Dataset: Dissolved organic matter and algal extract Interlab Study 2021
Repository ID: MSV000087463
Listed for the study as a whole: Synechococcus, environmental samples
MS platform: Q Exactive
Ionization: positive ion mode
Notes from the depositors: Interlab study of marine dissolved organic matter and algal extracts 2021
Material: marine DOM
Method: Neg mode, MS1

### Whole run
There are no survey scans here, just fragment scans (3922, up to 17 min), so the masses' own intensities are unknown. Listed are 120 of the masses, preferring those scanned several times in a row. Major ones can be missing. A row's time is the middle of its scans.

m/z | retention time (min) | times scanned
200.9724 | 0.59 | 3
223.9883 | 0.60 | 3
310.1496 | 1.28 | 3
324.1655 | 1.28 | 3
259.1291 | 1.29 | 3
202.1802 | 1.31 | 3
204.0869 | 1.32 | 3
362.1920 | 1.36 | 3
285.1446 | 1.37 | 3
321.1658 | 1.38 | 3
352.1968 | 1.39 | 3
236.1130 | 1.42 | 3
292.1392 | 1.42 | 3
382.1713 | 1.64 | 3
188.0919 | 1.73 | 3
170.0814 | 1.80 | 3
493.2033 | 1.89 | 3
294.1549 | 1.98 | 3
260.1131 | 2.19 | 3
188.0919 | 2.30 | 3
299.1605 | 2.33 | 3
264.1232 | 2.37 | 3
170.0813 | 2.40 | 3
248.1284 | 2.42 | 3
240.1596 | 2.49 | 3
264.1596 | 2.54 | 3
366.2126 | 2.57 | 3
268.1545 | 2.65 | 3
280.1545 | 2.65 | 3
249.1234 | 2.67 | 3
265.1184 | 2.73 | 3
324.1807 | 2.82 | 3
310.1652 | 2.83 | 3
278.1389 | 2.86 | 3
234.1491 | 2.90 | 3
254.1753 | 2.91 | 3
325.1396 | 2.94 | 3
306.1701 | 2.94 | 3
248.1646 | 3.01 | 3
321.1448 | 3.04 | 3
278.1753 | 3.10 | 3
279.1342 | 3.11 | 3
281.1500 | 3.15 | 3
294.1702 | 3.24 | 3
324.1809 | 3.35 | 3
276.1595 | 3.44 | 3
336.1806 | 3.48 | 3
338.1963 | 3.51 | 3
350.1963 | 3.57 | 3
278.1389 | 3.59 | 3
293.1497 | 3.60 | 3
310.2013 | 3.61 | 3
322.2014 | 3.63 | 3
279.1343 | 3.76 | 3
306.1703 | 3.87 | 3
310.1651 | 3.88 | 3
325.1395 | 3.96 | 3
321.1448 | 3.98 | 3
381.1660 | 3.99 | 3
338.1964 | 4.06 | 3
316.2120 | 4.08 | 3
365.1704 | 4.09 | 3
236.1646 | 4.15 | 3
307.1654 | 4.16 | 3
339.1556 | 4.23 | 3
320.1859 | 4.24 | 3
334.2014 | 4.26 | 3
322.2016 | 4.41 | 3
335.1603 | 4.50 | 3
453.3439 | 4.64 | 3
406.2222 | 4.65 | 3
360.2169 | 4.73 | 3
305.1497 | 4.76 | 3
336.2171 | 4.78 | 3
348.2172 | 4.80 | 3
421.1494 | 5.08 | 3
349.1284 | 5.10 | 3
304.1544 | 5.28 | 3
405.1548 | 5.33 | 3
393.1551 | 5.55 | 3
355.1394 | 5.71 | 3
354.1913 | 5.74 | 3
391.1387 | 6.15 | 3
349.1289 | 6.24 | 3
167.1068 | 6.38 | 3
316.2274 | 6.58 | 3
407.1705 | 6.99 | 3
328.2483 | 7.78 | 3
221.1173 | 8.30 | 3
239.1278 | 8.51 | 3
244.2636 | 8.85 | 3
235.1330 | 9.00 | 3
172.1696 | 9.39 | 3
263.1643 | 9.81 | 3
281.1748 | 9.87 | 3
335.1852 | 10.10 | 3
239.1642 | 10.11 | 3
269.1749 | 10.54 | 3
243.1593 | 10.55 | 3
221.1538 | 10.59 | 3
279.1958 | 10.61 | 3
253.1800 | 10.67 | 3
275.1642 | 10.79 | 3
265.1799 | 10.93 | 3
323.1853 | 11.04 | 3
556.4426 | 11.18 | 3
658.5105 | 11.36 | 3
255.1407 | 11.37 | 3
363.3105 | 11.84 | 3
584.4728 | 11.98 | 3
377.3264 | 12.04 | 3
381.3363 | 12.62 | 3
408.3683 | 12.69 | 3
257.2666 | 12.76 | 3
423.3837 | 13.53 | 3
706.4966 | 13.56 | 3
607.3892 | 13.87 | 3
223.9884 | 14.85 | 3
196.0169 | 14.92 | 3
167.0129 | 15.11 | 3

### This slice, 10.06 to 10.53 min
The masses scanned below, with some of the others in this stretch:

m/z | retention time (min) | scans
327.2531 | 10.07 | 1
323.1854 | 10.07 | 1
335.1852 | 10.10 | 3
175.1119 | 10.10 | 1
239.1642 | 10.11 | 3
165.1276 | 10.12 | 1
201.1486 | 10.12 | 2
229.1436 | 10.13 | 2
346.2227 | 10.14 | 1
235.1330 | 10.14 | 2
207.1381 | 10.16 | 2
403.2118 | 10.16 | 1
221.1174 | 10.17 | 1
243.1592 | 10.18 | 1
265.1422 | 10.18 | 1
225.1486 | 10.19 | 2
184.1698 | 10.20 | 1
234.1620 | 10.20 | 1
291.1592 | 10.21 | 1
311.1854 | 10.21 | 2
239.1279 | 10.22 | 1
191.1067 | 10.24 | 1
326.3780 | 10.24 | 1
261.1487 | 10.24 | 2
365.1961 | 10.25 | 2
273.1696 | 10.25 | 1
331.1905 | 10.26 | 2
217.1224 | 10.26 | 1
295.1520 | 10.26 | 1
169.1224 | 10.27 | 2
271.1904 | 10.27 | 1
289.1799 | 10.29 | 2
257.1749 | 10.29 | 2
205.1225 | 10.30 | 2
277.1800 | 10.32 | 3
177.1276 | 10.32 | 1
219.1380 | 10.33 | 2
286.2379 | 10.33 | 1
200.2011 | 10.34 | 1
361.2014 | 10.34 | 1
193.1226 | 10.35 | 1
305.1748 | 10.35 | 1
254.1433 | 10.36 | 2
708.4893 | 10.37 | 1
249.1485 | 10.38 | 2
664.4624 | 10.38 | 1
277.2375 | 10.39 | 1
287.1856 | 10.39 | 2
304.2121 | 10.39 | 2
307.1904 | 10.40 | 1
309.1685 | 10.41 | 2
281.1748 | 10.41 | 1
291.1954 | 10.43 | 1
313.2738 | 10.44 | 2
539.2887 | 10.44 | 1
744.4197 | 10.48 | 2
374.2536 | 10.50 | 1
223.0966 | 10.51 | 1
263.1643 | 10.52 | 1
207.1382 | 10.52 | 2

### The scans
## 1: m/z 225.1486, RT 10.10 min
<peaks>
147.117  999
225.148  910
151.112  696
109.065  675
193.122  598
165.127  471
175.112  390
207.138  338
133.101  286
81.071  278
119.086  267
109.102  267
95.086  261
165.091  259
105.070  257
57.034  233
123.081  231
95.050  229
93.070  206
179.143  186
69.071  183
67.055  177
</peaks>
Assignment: The ion is C13H21O3+.
Assigned peaks: 225.148 C13H21O3+ precursor | 207.138 C13H19O2+ (H2O lost) | 193.122 C12H17O2+ (CH4O lost) | 179.143 C12H19O+ (CH2O2 lost) | 175.112 C12H15O+ | 165.127 C11H17O+ (C2H4O2 lost) | 165.091 C10H13O2+ (C3H8O lost) | 151.112 C10H15O+ (C3H6O2 lost) | 147.117 C11H15+ (C2H6O3 lost) | 119.086 C9H11+ (C4H10O3 lost) | 109.102 C8H13+ (C5H8O3 lost) | 109.065 C7H9O+ (C6H12O2 lost) | 105.070 C8H9+ (C5H12O3 lost) | 95.086 C7H11+ (C6H10O3 lost) | 95.050 C6H7O+ (C7H14O2 lost) | 93.070 C7H9+ (C6H12O3 lost) | 81.071 C6H9+ (C7H12O3 lost) | 69.071 C5H9+ (C8H12O3 lost) | 67.055 C5H7+ (C8H14O3 lost) | 57.034 C3H5O+ (C10H16O2 lost)
Structure candidates for C13H20O3 [M+H]+, most likely first: 0.19 Methyl jasmonate, CCC=CCC1C(=O)CCC1CC(=O)OC | 0.81 something else

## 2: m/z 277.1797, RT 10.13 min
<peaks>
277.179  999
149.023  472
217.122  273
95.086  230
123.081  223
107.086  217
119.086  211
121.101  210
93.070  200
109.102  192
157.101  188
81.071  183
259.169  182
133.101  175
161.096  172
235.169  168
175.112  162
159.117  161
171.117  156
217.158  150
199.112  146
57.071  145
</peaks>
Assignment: The ion is C17H25O3+.
Assigned peaks: 277.179 C17H25O3+ precursor | 259.169 C17H23O2+ (H2O lost) | 217.122 C14H17O2+ (C3H8O lost) | 199.112 C14H15O+ | 175.112 C12H15O+ (C5H10O2 lost) | 171.117 C13H15+ (C4H10O3 lost) | 161.096 C11H13O+ (C6H12O2 lost) | 159.117 C12H15+ (C5H10O3 lost) | 157.101 C12H13+ (C5H12O3 lost) | 149.023 C8H5O3+ (C9H20 lost) | 119.086 C9H11+ (C8H14O3 lost) | 109.102 C8H13+ (C9H12O3 lost) | 107.086 C8H11+ (C9H14O3 lost) | 95.086 C7H11+ (C10H14O3 lost) | 93.070 C7H9+ (C10H16O3 lost) | 81.071 C6H9+ (C11H16O3 lost) | 57.071 C4H9+

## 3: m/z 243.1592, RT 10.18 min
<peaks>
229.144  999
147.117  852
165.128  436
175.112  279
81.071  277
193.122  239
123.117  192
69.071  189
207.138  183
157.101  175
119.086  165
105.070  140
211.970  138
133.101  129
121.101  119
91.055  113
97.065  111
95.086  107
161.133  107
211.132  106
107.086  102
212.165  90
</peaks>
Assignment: Tentatively the lipid FA 12:2;O2 methyl ester (C13H22O4, [M+H]+).
Assigned peaks: 229.144 C12H21O4+ (CH2 lost) | 207.138 C13H19O2+ (2 H2O lost) | 193.122 C12H17O2+ | 175.112 C12H15O+ | 165.128 C11H17O+ (C2H6O3 lost) | 161.133 C12H17+ | 157.101 C12H13+ | 147.117 C11H15+ | 123.117 C9H15+ (C4H8O4 lost) | 119.086 C9H11+ | 107.086 C8H11+ (C5H12O4 lost) | 105.070 C8H9+ | 97.065 C6H9O+ (C7H14O3 lost) | 95.086 C7H11+ (C6H12O4 lost) | 91.055 C7H7+ | 81.071 C6H9+ (C7H14O4 lost) | 69.071 C5H9+ (C8H14O4 lost)

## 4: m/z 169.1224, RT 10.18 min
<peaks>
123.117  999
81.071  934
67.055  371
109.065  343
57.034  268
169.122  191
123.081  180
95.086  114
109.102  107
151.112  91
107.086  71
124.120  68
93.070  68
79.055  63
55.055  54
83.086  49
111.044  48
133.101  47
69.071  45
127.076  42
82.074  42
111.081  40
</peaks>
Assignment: The ion is C10H17O2+.
Assigned peaks: 169.122 C10H17O2+ precursor | 151.112 C10H15O+ (H2O lost) | 127.076 C7H11O2+ (C3H6 lost) | 123.117 C9H15+ (CH2O2 lost) | 111.081 C7H11O+ (C3H6O lost) | 111.044 C6H7O2+ (C4H10 lost) | 109.102 C8H13+ (C2H4O2 lost) | 109.065 C7H9O+ (C3H8O lost) | 107.086 C8H11+ (C2H6O2 lost) | 95.086 C7H11+ (C3H6O2 lost) | 93.070 C7H9+ (C3H8O2 lost) | 83.086 C6H11+ (C4H6O2 lost) | 81.071 C6H9+ (C4H8O2 lost) | 79.055 C6H7+ (C4H10O2 lost) | 69.071 C5H9+ (C5H8O2 lost) | 67.055 C5H7+ (C5H10O2 lost) | 57.034 C3H5O+ (C7H12O lost) | 55.055 C4H7+ (C6H10O2 lost)

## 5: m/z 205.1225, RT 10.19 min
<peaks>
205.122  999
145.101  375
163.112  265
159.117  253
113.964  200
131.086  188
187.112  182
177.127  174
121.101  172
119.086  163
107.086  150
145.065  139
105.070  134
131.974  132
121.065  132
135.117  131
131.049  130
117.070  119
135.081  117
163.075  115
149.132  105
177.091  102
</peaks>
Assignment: The ion is C13H17O2+.
Assigned peaks: 205.122 C13H17O2+ precursor | 187.112 C13H15O+ (H2O lost) | 177.127 C12H17O+ (CO lost) | 177.091 C11H13O2+ (C2H4 lost) | 163.112 C11H15O+ (C2H2O lost) | 163.075 C10H11O2+ (C3H6 lost) | 159.117 C12H15+ (CH2O2 lost) | 149.132 C11H17+ (C2O2 lost) | 145.101 C11H13+ (C2H4O2 lost) | 145.065 C10H9O+ (C3H8O lost) | 135.117 C10H15+ (C3H2O2 lost) | 135.081 C9H11O+ (C4H6O lost) | 131.086 C10H11+ (C3H6O2 lost) | 131.049 C9H7O+ (C4H10O lost) | 121.065 C8H9O+ (C5H8O lost) | 119.086 C9H11+ (C4H6O2 lost) | 117.070 C9H9+ (C4H8O2 lost) | 107.086 C8H11+ (C5H6O2 lost) | 105.070 C8H9+ (C5H8O2 lost)

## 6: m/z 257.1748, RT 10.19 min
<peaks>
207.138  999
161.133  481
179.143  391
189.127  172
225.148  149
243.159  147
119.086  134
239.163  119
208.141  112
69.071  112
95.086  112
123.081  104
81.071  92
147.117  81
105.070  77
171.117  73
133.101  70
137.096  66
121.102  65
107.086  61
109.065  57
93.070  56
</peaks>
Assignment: C14H25O4+; most likely C14H24O4 as [M+H]+. No structure assigned.
Assigned peaks: 243.159 C13H23O4+ (CH2 lost) | 225.148 C13H21O3+ (CH4O lost) | 207.138 C13H19O2+ | 189.127 C13H17O+ | 179.143 C12H19O+ (C2H6O3 lost) | 171.117 C13H15+ | 161.133 C12H17+ | 147.117 C11H15+ | 137.096 C9H13O+ (C5H12O3 lost) | 119.086 C9H11+ | 109.065 C7H9O+ (C7H16O3 lost) | 107.086 C8H11+ (C6H14O4 lost) | 105.070 C8H9+ | 95.086 C7H11+ (C7H14O4 lost) | 93.070 C7H9+ (C7H16O4 lost) | 81.071 C6H9+ (C8H16O4 lost) | 69.071 C5H9+ (C9H16O4 lost)

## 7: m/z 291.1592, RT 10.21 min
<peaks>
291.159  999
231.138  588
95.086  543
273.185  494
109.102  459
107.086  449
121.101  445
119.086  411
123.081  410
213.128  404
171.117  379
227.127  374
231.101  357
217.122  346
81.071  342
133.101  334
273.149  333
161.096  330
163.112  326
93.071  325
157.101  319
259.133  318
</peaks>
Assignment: The ion is C17H23O4+.
Assigned peaks: 291.159 C17H23O4+ precursor | 273.149 C17H21O3+ (H2O lost) | 259.133 C16H19O3+ (CH4O lost) | 231.138 C15H19O2+ (C2H4O2 lost) | 217.122 C14H17O2+ (C3H6O2 lost) | 213.128 C15H17O+ (C2H6O3 lost) | 171.117 C13H15+ (C4H8O4 lost) | 163.112 C11H15O+ (C6H8O3 lost) | 161.096 C11H13O+ (C6H10O3 lost) | 157.101 C12H13+ (C5H10O4 lost) | 119.086 C9H11+ (C8H12O4 lost) | 109.102 C8H13+ (C9H10O4 lost) | 107.086 C8H11+ (C9H12O4 lost) | 95.086 C7H11+ (C10H12O4 lost) | 93.071 C7H9+ (C10H14O4 lost) | 81.071 C6H9+

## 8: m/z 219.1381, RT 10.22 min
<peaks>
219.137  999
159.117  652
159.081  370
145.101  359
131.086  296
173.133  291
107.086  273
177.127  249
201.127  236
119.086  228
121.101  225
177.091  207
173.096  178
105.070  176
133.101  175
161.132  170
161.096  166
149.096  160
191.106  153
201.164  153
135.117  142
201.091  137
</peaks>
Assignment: The ion is C14H19O2+.
Assigned peaks: 219.137 C14H19O2+ precursor | 201.127 C14H17O+ (H2O lost) | 191.106 C12H15O2+ (C2H4 lost) | 177.127 C12H17O+ (C2H2O lost) | 177.091 C11H13O2+ (C3H6 lost) | 173.133 C13H17+ (CH2O2 lost) | 173.096 C12H13O+ (C2H6O lost) | 161.132 C12H17+ (C2H2O2 lost) | 161.096 C11H13O+ (C3H6O lost) | 159.117 C12H15+ (C2H4O2 lost) | 159.081 C11H11O+ (C3H8O lost) | 149.096 C10H13O+ (C4H6O lost) | 145.101 C11H13+ (C3H6O2 lost) | 135.117 C10H15+ (C4H4O2 lost) | 131.086 C10H11+ (C4H8O2 lost) | 119.086 C9H11+ (C5H8O2 lost) | 107.086 C8H11+ (C6H8O2 lost) | 105.070 C8H9+ (C6H10O2 lost)

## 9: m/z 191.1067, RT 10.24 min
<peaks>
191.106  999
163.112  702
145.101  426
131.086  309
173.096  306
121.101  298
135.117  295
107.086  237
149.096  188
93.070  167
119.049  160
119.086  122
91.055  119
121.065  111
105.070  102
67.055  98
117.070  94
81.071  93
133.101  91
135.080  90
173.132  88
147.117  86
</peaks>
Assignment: The ion is C12H15O2+.
Assigned peaks: 191.106 C12H15O2+ precursor | 173.096 C12H13O+ (H2O lost) | 163.112 C11H15O+ (CO lost) | 149.096 C10H13O+ (C2H2O lost) | 147.117 C11H15+ (CO2 lost) | 145.101 C11H13+ (CH2O2 lost) | 135.117 C10H15+ (C2O2 lost) | 135.080 C9H11O+ (C3H4O lost) | 131.086 C10H11+ (C2H4O2 lost) | 121.065 C8H9O+ (C4H6O lost) | 119.086 C9H11+ (C3H4O2 lost) | 119.049 C8H7O+ (C4H8O lost) | 117.070 C9H9+ (C3H6O2 lost) | 107.086 C8H11+ (C4H4O2 lost) | 105.070 C8H9+ (C4H6O2 lost) | 93.070 C7H9+ (C5H6O2 lost) | 91.055 C7H7+ (C5H8O2 lost) | 81.071 C6H9+ (C6H6O2 lost) | 67.055 C5H7+ (C7H8O2 lost)

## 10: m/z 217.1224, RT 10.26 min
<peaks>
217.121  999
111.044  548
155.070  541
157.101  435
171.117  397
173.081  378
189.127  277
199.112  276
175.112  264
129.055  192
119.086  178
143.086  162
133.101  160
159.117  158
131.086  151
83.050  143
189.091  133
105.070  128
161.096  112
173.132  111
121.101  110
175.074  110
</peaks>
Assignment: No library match. No confident formula. Losses from the precursor: H2O to 199.112, CO to 189.127, CH2O2 to 171.117, C2H4O2 to 157.101. Fragments with one fitting formula: 173.132 C13H17+, 171.117 C13H15+, 159.117 C12H15+, 157.101 C12H13+, 143.086 C11H11+, 131.086 C10H11+, 119.086 C9H11+, 111.044 C6H7O2+, 105.070 C8H9+, 83.050 C5H7O+.

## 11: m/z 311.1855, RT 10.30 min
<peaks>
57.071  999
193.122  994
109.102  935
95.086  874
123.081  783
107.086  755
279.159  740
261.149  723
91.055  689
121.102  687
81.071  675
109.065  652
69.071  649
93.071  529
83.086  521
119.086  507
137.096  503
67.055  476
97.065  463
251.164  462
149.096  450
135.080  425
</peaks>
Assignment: The ion is C17H27O5+.
Assigned peaks: 279.159 C16H23O4+ (CH4O lost) | 261.149 C16H21O3+ | 251.164 C15H23O3+ (C2H4O2 lost) | 193.122 C12H17O2+ (C5H10O3 lost) | 149.096 C10H13O+ (C7H14O4 lost) | 137.096 C9H13O+ (C8H14O4 lost) | 135.080 C9H11O+ (C8H16O4 lost) | 119.086 C9H11+ (C8H16O5 lost) | 109.102 C8H13+ | 109.065 C7H9O+ | 107.086 C8H11+ | 97.065 C6H9O+ | 95.086 C7H11+ | 93.071 C7H9+ | 91.055 C7H7+ | 83.086 C6H11+ | 81.071 C6H9+ | 69.071 C5H9+ | 67.055 C5H7+ | 57.071 C4H9+

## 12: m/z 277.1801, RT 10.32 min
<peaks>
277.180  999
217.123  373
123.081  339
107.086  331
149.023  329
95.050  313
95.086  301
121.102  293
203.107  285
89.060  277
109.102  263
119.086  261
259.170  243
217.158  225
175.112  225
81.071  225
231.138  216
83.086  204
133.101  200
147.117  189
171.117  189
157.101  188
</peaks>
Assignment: The ion is C17H25O3+. Class: Prenol lipids.
Assigned peaks: 277.180 C17H25O3+ precursor | 259.170 C17H23O2+ (H2O lost) | 231.138 C15H19O2+ (C2H6O lost) | 217.123 C14H17O2+ (C3H8O lost) | 203.107 C13H15O2+ (C4H10O lost) | 175.112 C12H15O+ (C5H10O2 lost) | 171.117 C13H15+ (C4H10O3 lost) | 157.101 C12H13+ (C5H12O3 lost) | 149.023 C8H5O3+ (C9H20 lost) | 147.117 C11H15+ (C6H10O3 lost) | 119.086 C9H11+ (C8H14O3 lost) | 109.102 C8H13+ (C9H12O3 lost) | 107.086 C8H11+ (C9H14O3 lost) | 95.086 C7H11+ (C10H14O3 lost) | 95.050 C6H7O+ (C11H18O2 lost) | 83.086 C6H11+ (C11H14O3 lost) | 81.071 C6H9+ (C11H16O3 lost)

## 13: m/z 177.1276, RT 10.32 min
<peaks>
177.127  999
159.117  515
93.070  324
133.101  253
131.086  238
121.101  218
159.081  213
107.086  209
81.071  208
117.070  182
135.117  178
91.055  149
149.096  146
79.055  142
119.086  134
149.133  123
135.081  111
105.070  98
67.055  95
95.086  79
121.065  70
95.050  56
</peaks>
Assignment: The ion is C12H17O+.
Assigned peaks: 177.127 C12H17O+ precursor | 159.117 C12H15+ (H2O lost) | 149.133 C11H17+ (CO lost) | 149.096 C10H13O+ (C2H4 lost) | 135.117 C10H15+ (C2H2O lost) | 135.081 C9H11O+ (C3H6 lost) | 131.086 C10H11+ (C2H6O lost) | 121.065 C8H9O+ (C4H8 lost) | 119.086 C9H11+ (C3H6O lost) | 117.070 C9H9+ (C3H8O lost) | 107.086 C8H11+ (C4H6O lost) | 105.070 C8H9+ (C4H8O lost) | 95.086 C7H11+ (C5H6O lost) | 95.050 C6H7O+ (C6H10 lost) | 93.070 C7H9+ (C5H8O lost) | 91.055 C7H7+ (C5H10O lost) | 81.071 C6H9+ (C6H8O lost) | 79.055 C6H7+ (C6H10O lost) | 67.055 C5H7+ (C7H10O lost)

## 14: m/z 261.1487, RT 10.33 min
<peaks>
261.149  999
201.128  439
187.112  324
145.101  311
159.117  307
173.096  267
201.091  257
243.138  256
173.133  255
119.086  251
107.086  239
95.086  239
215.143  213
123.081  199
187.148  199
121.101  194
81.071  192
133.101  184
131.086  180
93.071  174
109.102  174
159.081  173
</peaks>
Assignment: The ion is C16H21O3+.
Assigned peaks: 261.149 C16H21O3+ precursor | 243.138 C16H19O2+ (H2O lost) | 215.143 C15H19O+ (CH2O2 lost) | 201.128 C14H17O+ (C2H4O2 lost) | 201.091 C13H13O2+ (C3H8O lost) | 187.148 C14H19+ (C2H2O3 lost) | 187.112 C13H15O+ (C3H6O2 lost) | 173.133 C13H17+ (C3H4O3 lost) | 173.096 C12H13O+ (C4H8O2 lost) | 159.117 C12H15+ (C4H6O3 lost) | 159.081 C11H11O+ (C5H10O2 lost) | 145.101 C11H13+ (C5H8O3 lost) | 131.086 C10H11+ (C6H10O3 lost) | 119.086 C9H11+ (C7H10O3 lost) | 109.102 C8H13+ (C8H8O3 lost) | 107.086 C8H11+ (C8H10O3 lost) | 95.086 C7H11+ (C9H10O3 lost) | 93.071 C7H9+ (C9H12O3 lost) | 81.071 C6H9+ (C10H12O3 lost)

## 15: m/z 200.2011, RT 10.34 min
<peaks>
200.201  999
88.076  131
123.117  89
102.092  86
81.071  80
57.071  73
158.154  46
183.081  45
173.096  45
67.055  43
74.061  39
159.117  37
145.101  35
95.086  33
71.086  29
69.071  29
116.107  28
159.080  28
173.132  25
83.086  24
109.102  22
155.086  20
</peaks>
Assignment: C12H26NO+; most likely C12H25NO as [M+H]+. No structure assigned.
Assigned peaks: 200.201 C12H26NO+ precursor | 158.154 C9H20NO+ (C3H6 lost) | 123.117 C9H15+ | 116.107 C6H14NO+ (C6H12 lost) | 109.102 C8H13+ | 102.092 C5H12NO+ (C7H14 lost) | 95.086 C7H11+ | 88.076 C4H10NO+ (C8H16 lost) | 83.086 C6H11+ (C6H15NO lost) | 81.071 C6H9+ | 74.061 C3H8NO+ (C9H18 lost) | 71.086 C5H11+ (C7H15NO lost) | 69.071 C5H9+ (C7H17NO lost) | 67.055 C5H7+ | 57.071 C4H9+ (C8H17NO lost)

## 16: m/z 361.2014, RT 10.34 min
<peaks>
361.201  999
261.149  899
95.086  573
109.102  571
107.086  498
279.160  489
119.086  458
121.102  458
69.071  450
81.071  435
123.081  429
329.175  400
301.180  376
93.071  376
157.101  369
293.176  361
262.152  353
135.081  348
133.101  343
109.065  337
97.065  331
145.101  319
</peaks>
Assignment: The ion is C21H29O5+.
Assigned peaks: 361.201 C21H29O5+ precursor | 329.175 C20H25O4+ (CH4O lost) | 301.180 C19H25O3+ (C2H4O2 lost) | 293.176 C17H25O4+ (C4H4O lost) | 279.160 C16H23O4+ (C5H6O lost) | 261.149 C16H21O3+ (C5H8O2 lost) | 157.101 C12H13+ | 145.101 C11H13+ | 135.081 C9H11O+ | 119.086 C9H11+ | 109.102 C8H13+ | 109.065 C7H9O+ | 107.086 C8H11+ | 97.065 C6H9O+ | 95.086 C7H11+ | 93.071 C7H9+ | 81.071 C6H9+ | 69.071 C5H9+

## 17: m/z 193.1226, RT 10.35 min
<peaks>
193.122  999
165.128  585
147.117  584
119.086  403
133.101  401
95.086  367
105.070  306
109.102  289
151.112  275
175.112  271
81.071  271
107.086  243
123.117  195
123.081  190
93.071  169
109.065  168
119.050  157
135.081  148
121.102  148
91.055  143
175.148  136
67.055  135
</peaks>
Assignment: The ion is C12H17O2+.
Assigned peaks: 193.122 C12H17O2+ precursor | 175.112 C12H15O+ (H2O lost) | 165.128 C11H17O+ (CO lost) | 151.112 C10H15O+ (C2H2O lost) | 147.117 C11H15+ (CH2O2 lost) | 135.081 C9H11O+ (C3H6O lost) | 123.117 C9H15+ (C3H2O2 lost) | 119.086 C9H11+ (C3H6O2 lost) | 119.050 C8H7O+ (C4H10O lost) | 109.102 C8H13+ (C4H4O2 lost) | 109.065 C7H9O+ (C5H8O lost) | 107.086 C8H11+ (C4H6O2 lost) | 105.070 C8H9+ (C4H8O2 lost) | 95.086 C7H11+ (C5H6O2 lost) | 93.071 C7H9+ (C5H8O2 lost) | 91.055 C7H7+ (C5H10O2 lost) | 81.071 C6H9+ (C6H8O2 lost) | 67.055 C5H7+ (C7H10O2 lost)

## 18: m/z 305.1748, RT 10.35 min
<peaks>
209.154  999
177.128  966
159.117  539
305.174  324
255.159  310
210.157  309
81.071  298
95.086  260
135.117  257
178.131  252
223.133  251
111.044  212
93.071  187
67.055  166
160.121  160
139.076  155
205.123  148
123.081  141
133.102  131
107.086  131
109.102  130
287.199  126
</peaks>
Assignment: The ion is C18H25O4+.
Assigned peaks: 305.174 C18H25O4+ precursor | 255.159 C14H23O4+ (C4H2 lost) | 209.154 C13H21O2+ (C5H4O2 lost) | 205.123 C13H17O2+ (C5H8O2 lost) | 177.128 C12H17O+ (C6H8O3 lost) | 159.117 C12H15+ (C6H10O4 lost) | 139.076 C8H11O2+ (C10H14O2 lost) | 135.117 C10H15+ (C8H10O4 lost) | 111.044 C6H7O2+ (C12H18O2 lost) | 109.102 C8H13+ (C10H12O4 lost) | 107.086 C8H11+ (C10H14O4 lost) | 95.086 C7H11+ | 93.071 C7H9+ | 81.071 C6H9+ | 67.055 C5H7+

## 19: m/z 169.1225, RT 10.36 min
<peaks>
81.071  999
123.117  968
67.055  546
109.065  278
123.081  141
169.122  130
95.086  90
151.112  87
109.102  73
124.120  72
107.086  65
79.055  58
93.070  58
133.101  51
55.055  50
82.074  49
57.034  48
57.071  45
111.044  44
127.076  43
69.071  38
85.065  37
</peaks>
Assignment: The ion is C10H17O2+.
Assigned peaks: 169.122 C10H17O2+ precursor | 151.112 C10H15O+ (H2O lost) | 127.076 C7H11O2+ (C3H6 lost) | 123.117 C9H15+ (CH2O2 lost) | 111.044 C6H7O2+ (C4H10 lost) | 109.102 C8H13+ (C2H4O2 lost) | 109.065 C7H9O+ (C3H8O lost) | 107.086 C8H11+ (C2H6O2 lost) | 95.086 C7H11+ (C3H6O2 lost) | 93.070 C7H9+ (C3H8O2 lost) | 81.071 C6H9+ (C4H8O2 lost) | 79.055 C6H7+ (C4H10O2 lost) | 67.055 C5H7+ (C5H10O2 lost) | 57.071 C4H9+ (C6H8O2 lost) | 57.034 C3H5O+ (C7H12O lost) | 55.055 C4H7+ (C6H10O2 lost)

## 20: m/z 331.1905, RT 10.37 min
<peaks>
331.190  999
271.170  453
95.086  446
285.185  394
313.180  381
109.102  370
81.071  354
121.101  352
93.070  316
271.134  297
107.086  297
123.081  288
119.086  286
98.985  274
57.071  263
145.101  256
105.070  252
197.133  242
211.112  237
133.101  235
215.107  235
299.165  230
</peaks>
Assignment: The ion is C20H27O4+.
Assigned peaks: 331.190 C20H27O4+ precursor | 313.180 C20H25O3+ (H2O lost) | 299.165 C19H23O3+ (CH4O lost) | 285.185 C19H25O2+ (CH2O2 lost) | 271.170 C18H23O2+ (C2H4O2 lost) | 271.134 C17H19O3+ (C3H8O lost) | 215.107 C14H15O2+ (C6H12O2 lost) | 211.112 C15H15O+ (C5H12O3 lost) | 197.133 C15H17+ (C5H10O4 lost) | 145.101 C11H13+ (C9H14O4 lost) | 119.086 C9H11+ | 109.102 C8H13+ | 107.086 C8H11+ | 105.070 C8H9+ | 95.086 C7H11+ | 93.070 C7H9+ | 81.071 C6H9+ | 57.071 C4H9+

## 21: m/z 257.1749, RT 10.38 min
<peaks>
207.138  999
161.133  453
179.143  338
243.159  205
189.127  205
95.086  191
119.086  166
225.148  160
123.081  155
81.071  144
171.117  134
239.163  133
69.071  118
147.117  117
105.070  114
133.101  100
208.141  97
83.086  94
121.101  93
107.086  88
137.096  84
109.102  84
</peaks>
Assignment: C14H25O4+; most likely C14H24O4 as [M+H]+. No structure assigned.
Assigned peaks: 243.159 C13H23O4+ (CH2 lost) | 225.148 C13H21O3+ (CH4O lost) | 207.138 C13H19O2+ | 189.127 C13H17O+ | 179.143 C12H19O+ (C2H6O3 lost) | 171.117 C13H15+ | 161.133 C12H17+ | 147.117 C11H15+ | 137.096 C9H13O+ (C5H12O3 lost) | 119.086 C9H11+ | 109.102 C8H13+ (C6H12O4 lost) | 107.086 C8H11+ (C6H14O4 lost) | 105.070 C8H9+ | 95.086 C7H11+ (C7H14O4 lost) | 83.086 C6H11+ (C8H14O4 lost) | 81.071 C6H9+ (C8H16O4 lost) | 69.071 C5H9+ (C9H16O4 lost)

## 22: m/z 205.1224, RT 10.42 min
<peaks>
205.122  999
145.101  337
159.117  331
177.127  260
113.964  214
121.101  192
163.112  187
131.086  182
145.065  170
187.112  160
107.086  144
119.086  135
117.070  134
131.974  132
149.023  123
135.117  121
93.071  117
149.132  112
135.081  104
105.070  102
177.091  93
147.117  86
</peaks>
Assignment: The ion is C13H17O2+.
Assigned peaks: 205.122 C13H17O2+ precursor | 187.112 C13H15O+ (H2O lost) | 177.127 C12H17O+ (CO lost) | 177.091 C11H13O2+ (C2H4 lost) | 163.112 C11H15O+ (C2H2O lost) | 159.117 C12H15+ (CH2O2 lost) | 149.132 C11H17+ (C2O2 lost) | 147.117 C11H15+ (C2H2O2 lost) | 145.101 C11H13+ (C2H4O2 lost) | 145.065 C10H9O+ (C3H8O lost) | 135.117 C10H15+ (C3H2O2 lost) | 135.081 C9H11O+ (C4H6O lost) | 131.086 C10H11+ (C3H6O2 lost) | 119.086 C9H11+ (C4H6O2 lost) | 117.070 C9H9+ (C4H8O2 lost) | 107.086 C8H11+ (C5H6O2 lost) | 105.070 C8H9+ (C5H8O2 lost) | 93.071 C7H9+ (C6H8O2 lost)

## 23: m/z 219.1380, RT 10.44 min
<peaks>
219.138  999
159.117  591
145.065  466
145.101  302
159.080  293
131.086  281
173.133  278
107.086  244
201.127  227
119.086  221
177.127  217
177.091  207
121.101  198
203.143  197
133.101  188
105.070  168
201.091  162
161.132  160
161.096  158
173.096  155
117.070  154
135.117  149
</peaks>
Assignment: The ion is C14H19O2+.
Assigned peaks: 219.138 C14H19O2+ precursor | 201.127 C14H17O+ (H2O lost) | 177.127 C12H17O+ (C2H2O lost) | 177.091 C11H13O2+ (C3H6 lost) | 173.133 C13H17+ (CH2O2 lost) | 173.096 C12H13O+ (C2H6O lost) | 161.132 C12H17+ (C2H2O2 lost) | 161.096 C11H13O+ (C3H6O lost) | 159.117 C12H15+ (C2H4O2 lost) | 159.080 C11H11O+ (C3H8O lost) | 145.101 C11H13+ (C3H6O2 lost) | 145.065 C10H9O+ (C4H10O lost) | 135.117 C10H15+ (C4H4O2 lost) | 131.086 C10H11+ (C4H8O2 lost) | 119.086 C9H11+ (C5H8O2 lost) | 117.070 C9H9+ (C5H10O2 lost) | 107.086 C8H11+ (C6H8O2 lost) | 105.070 C8H9+ (C6H10O2 lost)

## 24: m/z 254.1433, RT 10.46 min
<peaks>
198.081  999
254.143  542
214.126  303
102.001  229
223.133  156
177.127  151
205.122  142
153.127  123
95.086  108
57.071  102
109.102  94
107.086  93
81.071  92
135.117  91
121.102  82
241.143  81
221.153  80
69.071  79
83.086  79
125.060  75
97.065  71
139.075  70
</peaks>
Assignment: [M+H]+ of C11H19N5S: Irgarol, CSc1nc(NC2CC2)nc(NC(C)(C)C)n1, or an isomer much like it.
Assigned peaks: 254.143 C11H20N5S+ precursor | 198.081 C7H12N5S+ (C4H8 lost) | 177.127 C10H15N3+• | 109.102 C8H13+ (C3H7N5S lost) | 107.086 C8H11+ (C3H9N5S lost) | 95.086 C7H11+ (C4H9N5S lost) | 83.086 C6H11+ (C5H9N5S lost) | 81.071 C6H9+ (C5H11N5S lost) | 69.071 C5H9+ (C6H11N5S lost) | 57.071 C4H9+ (C7H11N5S lost)
Structure candidates for C11H19N5S [M+H]+, most likely first: 0.22 Irgarol, CSc1nc(NC2CC2)nc(NC(C)(C)C)n1 | 0.78 something else

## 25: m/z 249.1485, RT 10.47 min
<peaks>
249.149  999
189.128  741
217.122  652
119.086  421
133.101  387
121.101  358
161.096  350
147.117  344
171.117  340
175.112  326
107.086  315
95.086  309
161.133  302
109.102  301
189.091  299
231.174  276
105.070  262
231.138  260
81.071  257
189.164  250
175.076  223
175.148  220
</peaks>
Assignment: The ion is C15H21O3+.
Assigned peaks: 249.149 C15H21O3+ precursor | 231.138 C15H19O2+ (H2O lost) | 217.122 C14H17O2+ (CH4O lost) | 189.128 C13H17O+ (C2H4O2 lost) | 189.091 C12H13O2+ (C3H8O lost) | 175.148 C13H19+ (C2H2O3 lost) | 175.112 C12H15O+ (C3H6O2 lost) | 175.076 C11H11O2+ (C4H10O lost) | 171.117 C13H15+ (C2H6O3 lost) | 161.133 C12H17+ (C3H4O3 lost) | 161.096 C11H13O+ (C4H8O2 lost) | 147.117 C11H15+ (C4H6O3 lost) | 119.086 C9H11+ (C6H10O3 lost) | 109.102 C8H13+ (C7H8O3 lost) | 107.086 C8H11+ (C7H10O3 lost) | 105.070 C8H9+ (C7H12O3 lost) | 95.086 C7H11+ (C8H10O3 lost) | 81.071 C6H9+ (C9H12O3 lost)

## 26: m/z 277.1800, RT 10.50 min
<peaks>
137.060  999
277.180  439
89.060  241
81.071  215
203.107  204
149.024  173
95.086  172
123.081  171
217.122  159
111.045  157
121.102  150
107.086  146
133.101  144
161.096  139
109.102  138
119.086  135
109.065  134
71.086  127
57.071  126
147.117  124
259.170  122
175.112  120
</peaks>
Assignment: The ion is C17H25O3+.
Assigned peaks: 277.180 C17H25O3+ precursor | 259.170 C17H23O2+ (H2O lost) | 217.122 C14H17O2+ (C3H8O lost) | 203.107 C13H15O2+ (C4H10O lost) | 175.112 C12H15O+ (C5H10O2 lost) | 161.096 C11H13O+ (C6H12O2 lost) | 149.024 C8H5O3+ (C9H20 lost) | 147.117 C11H15+ (C6H10O3 lost) | 137.060 C8H9O2+ (C9H16O lost) | 119.086 C9H11+ (C8H14O3 lost) | 111.045 C6H7O2+ (C11H18O lost) | 109.102 C8H13+ (C9H12O3 lost) | 109.065 C7H9O+ (C10H16O2 lost) | 107.086 C8H11+ (C9H14O3 lost) | 95.086 C7H11+ (C10H14O3 lost) | 81.071 C6H9+ (C11H16O3 lost) | 71.086 C5H11+ | 57.071 C4H9+

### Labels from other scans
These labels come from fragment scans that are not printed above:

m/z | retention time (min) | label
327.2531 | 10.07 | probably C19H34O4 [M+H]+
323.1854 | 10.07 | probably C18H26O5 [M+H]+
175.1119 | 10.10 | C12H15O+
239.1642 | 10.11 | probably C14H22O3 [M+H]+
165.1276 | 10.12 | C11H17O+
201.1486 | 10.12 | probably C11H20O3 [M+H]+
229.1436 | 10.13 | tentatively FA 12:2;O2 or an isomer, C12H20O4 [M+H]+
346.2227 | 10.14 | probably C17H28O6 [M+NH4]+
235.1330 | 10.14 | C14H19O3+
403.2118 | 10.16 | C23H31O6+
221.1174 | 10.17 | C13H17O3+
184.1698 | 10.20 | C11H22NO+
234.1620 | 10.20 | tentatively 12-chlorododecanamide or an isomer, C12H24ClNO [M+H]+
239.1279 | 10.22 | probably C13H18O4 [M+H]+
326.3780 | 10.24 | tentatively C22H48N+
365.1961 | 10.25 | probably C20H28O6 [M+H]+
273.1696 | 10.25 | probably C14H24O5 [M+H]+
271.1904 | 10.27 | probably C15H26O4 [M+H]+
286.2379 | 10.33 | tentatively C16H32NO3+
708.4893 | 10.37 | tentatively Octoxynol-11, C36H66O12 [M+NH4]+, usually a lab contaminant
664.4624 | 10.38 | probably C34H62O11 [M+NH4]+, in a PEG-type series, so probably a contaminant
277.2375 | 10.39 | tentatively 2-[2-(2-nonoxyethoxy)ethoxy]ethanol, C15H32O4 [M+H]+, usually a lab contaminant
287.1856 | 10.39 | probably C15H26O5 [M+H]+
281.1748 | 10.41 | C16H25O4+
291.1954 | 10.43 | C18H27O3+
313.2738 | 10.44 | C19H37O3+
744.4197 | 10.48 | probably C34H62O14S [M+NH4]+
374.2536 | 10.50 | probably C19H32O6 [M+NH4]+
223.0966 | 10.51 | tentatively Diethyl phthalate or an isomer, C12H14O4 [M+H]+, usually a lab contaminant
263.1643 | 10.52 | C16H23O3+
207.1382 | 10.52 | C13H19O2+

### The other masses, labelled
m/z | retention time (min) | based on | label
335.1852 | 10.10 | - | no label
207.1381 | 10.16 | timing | probably [M+H-2H2O]+ of the molecule that gives 243.1592 (tentatively FA 12:2;O2 methyl ester)
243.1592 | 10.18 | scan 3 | tentatively FA 12:2;O2 methyl ester, C13H22O4 [M+H]+
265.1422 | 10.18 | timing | probably [M+Na]+ of the molecule that gives 243.1592 (tentatively FA 12:2;O2 methyl ester)
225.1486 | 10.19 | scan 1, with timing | probably [M+H-H2O]+ of the molecule that gives 243.1592 (tentatively FA 12:2;O2 methyl ester)
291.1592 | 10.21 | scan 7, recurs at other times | C17H23O4+ (perhaps background, or a peak's tail)
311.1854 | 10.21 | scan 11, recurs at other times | C17H27O5+ (perhaps background, or a peak's tail)
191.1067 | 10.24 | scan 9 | C12H15O2+
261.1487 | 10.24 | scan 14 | C16H21O3+
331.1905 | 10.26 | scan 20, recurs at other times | C20H27O4+ (perhaps background, or a peak's tail)
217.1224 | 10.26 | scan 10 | no label
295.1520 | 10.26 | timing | probably [M+Na]+ of the molecule that gives 273.1696 (C14H24O5)
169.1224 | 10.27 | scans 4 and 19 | C10H17O2+
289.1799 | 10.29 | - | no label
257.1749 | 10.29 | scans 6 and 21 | probably C14H24O4 [M+H]+
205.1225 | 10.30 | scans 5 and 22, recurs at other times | C13H17O2+ (perhaps background, or a peak's tail)
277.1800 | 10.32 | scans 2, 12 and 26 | C17H25O3+
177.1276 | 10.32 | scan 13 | C12H17O+
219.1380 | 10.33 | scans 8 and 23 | C14H19O2+
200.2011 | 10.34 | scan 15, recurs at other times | probably C12H25NO [M+H]+ (perhaps background, or a peak's tail)
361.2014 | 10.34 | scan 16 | C21H29O5+
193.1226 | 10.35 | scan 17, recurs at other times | C12H17O2+ (perhaps background, or a peak's tail)
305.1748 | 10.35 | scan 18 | C18H25O4+
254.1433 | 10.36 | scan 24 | Irgarol or an isomer, C11H19N5S [M+H]+
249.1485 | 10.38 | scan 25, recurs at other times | C15H21O3+ (perhaps background, or a peak's tail)
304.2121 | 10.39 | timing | probably [M+NH4]+ of the molecule that gives 287.1856 (C15H26O5)
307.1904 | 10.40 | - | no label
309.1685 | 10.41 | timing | probably [M+Na]+ of the molecule that gives 287.1856 (C15H26O5)
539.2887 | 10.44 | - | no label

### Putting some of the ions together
- At 10.18 min, 4 masses probably come from one molecule, tentatively FA 12:2;O2 methyl ester (C13H22O4): 243.1592 [M+H]+, 265.1422 [M+Na]+, 225.1486 [M+H-H2O]+ and 207.1381 [M+H-2H2O]+.
- At 10.25 min, 2 masses probably come from one molecule, C14H24O5: 273.1696 [M+H]+ and 295.1520 [M+Na]+.
- At 10.39 min, 3 masses probably come from one molecule, C15H26O5: 287.1856 [M+H]+, 309.1685 [M+Na]+ and 304.2121 [M+NH4]+.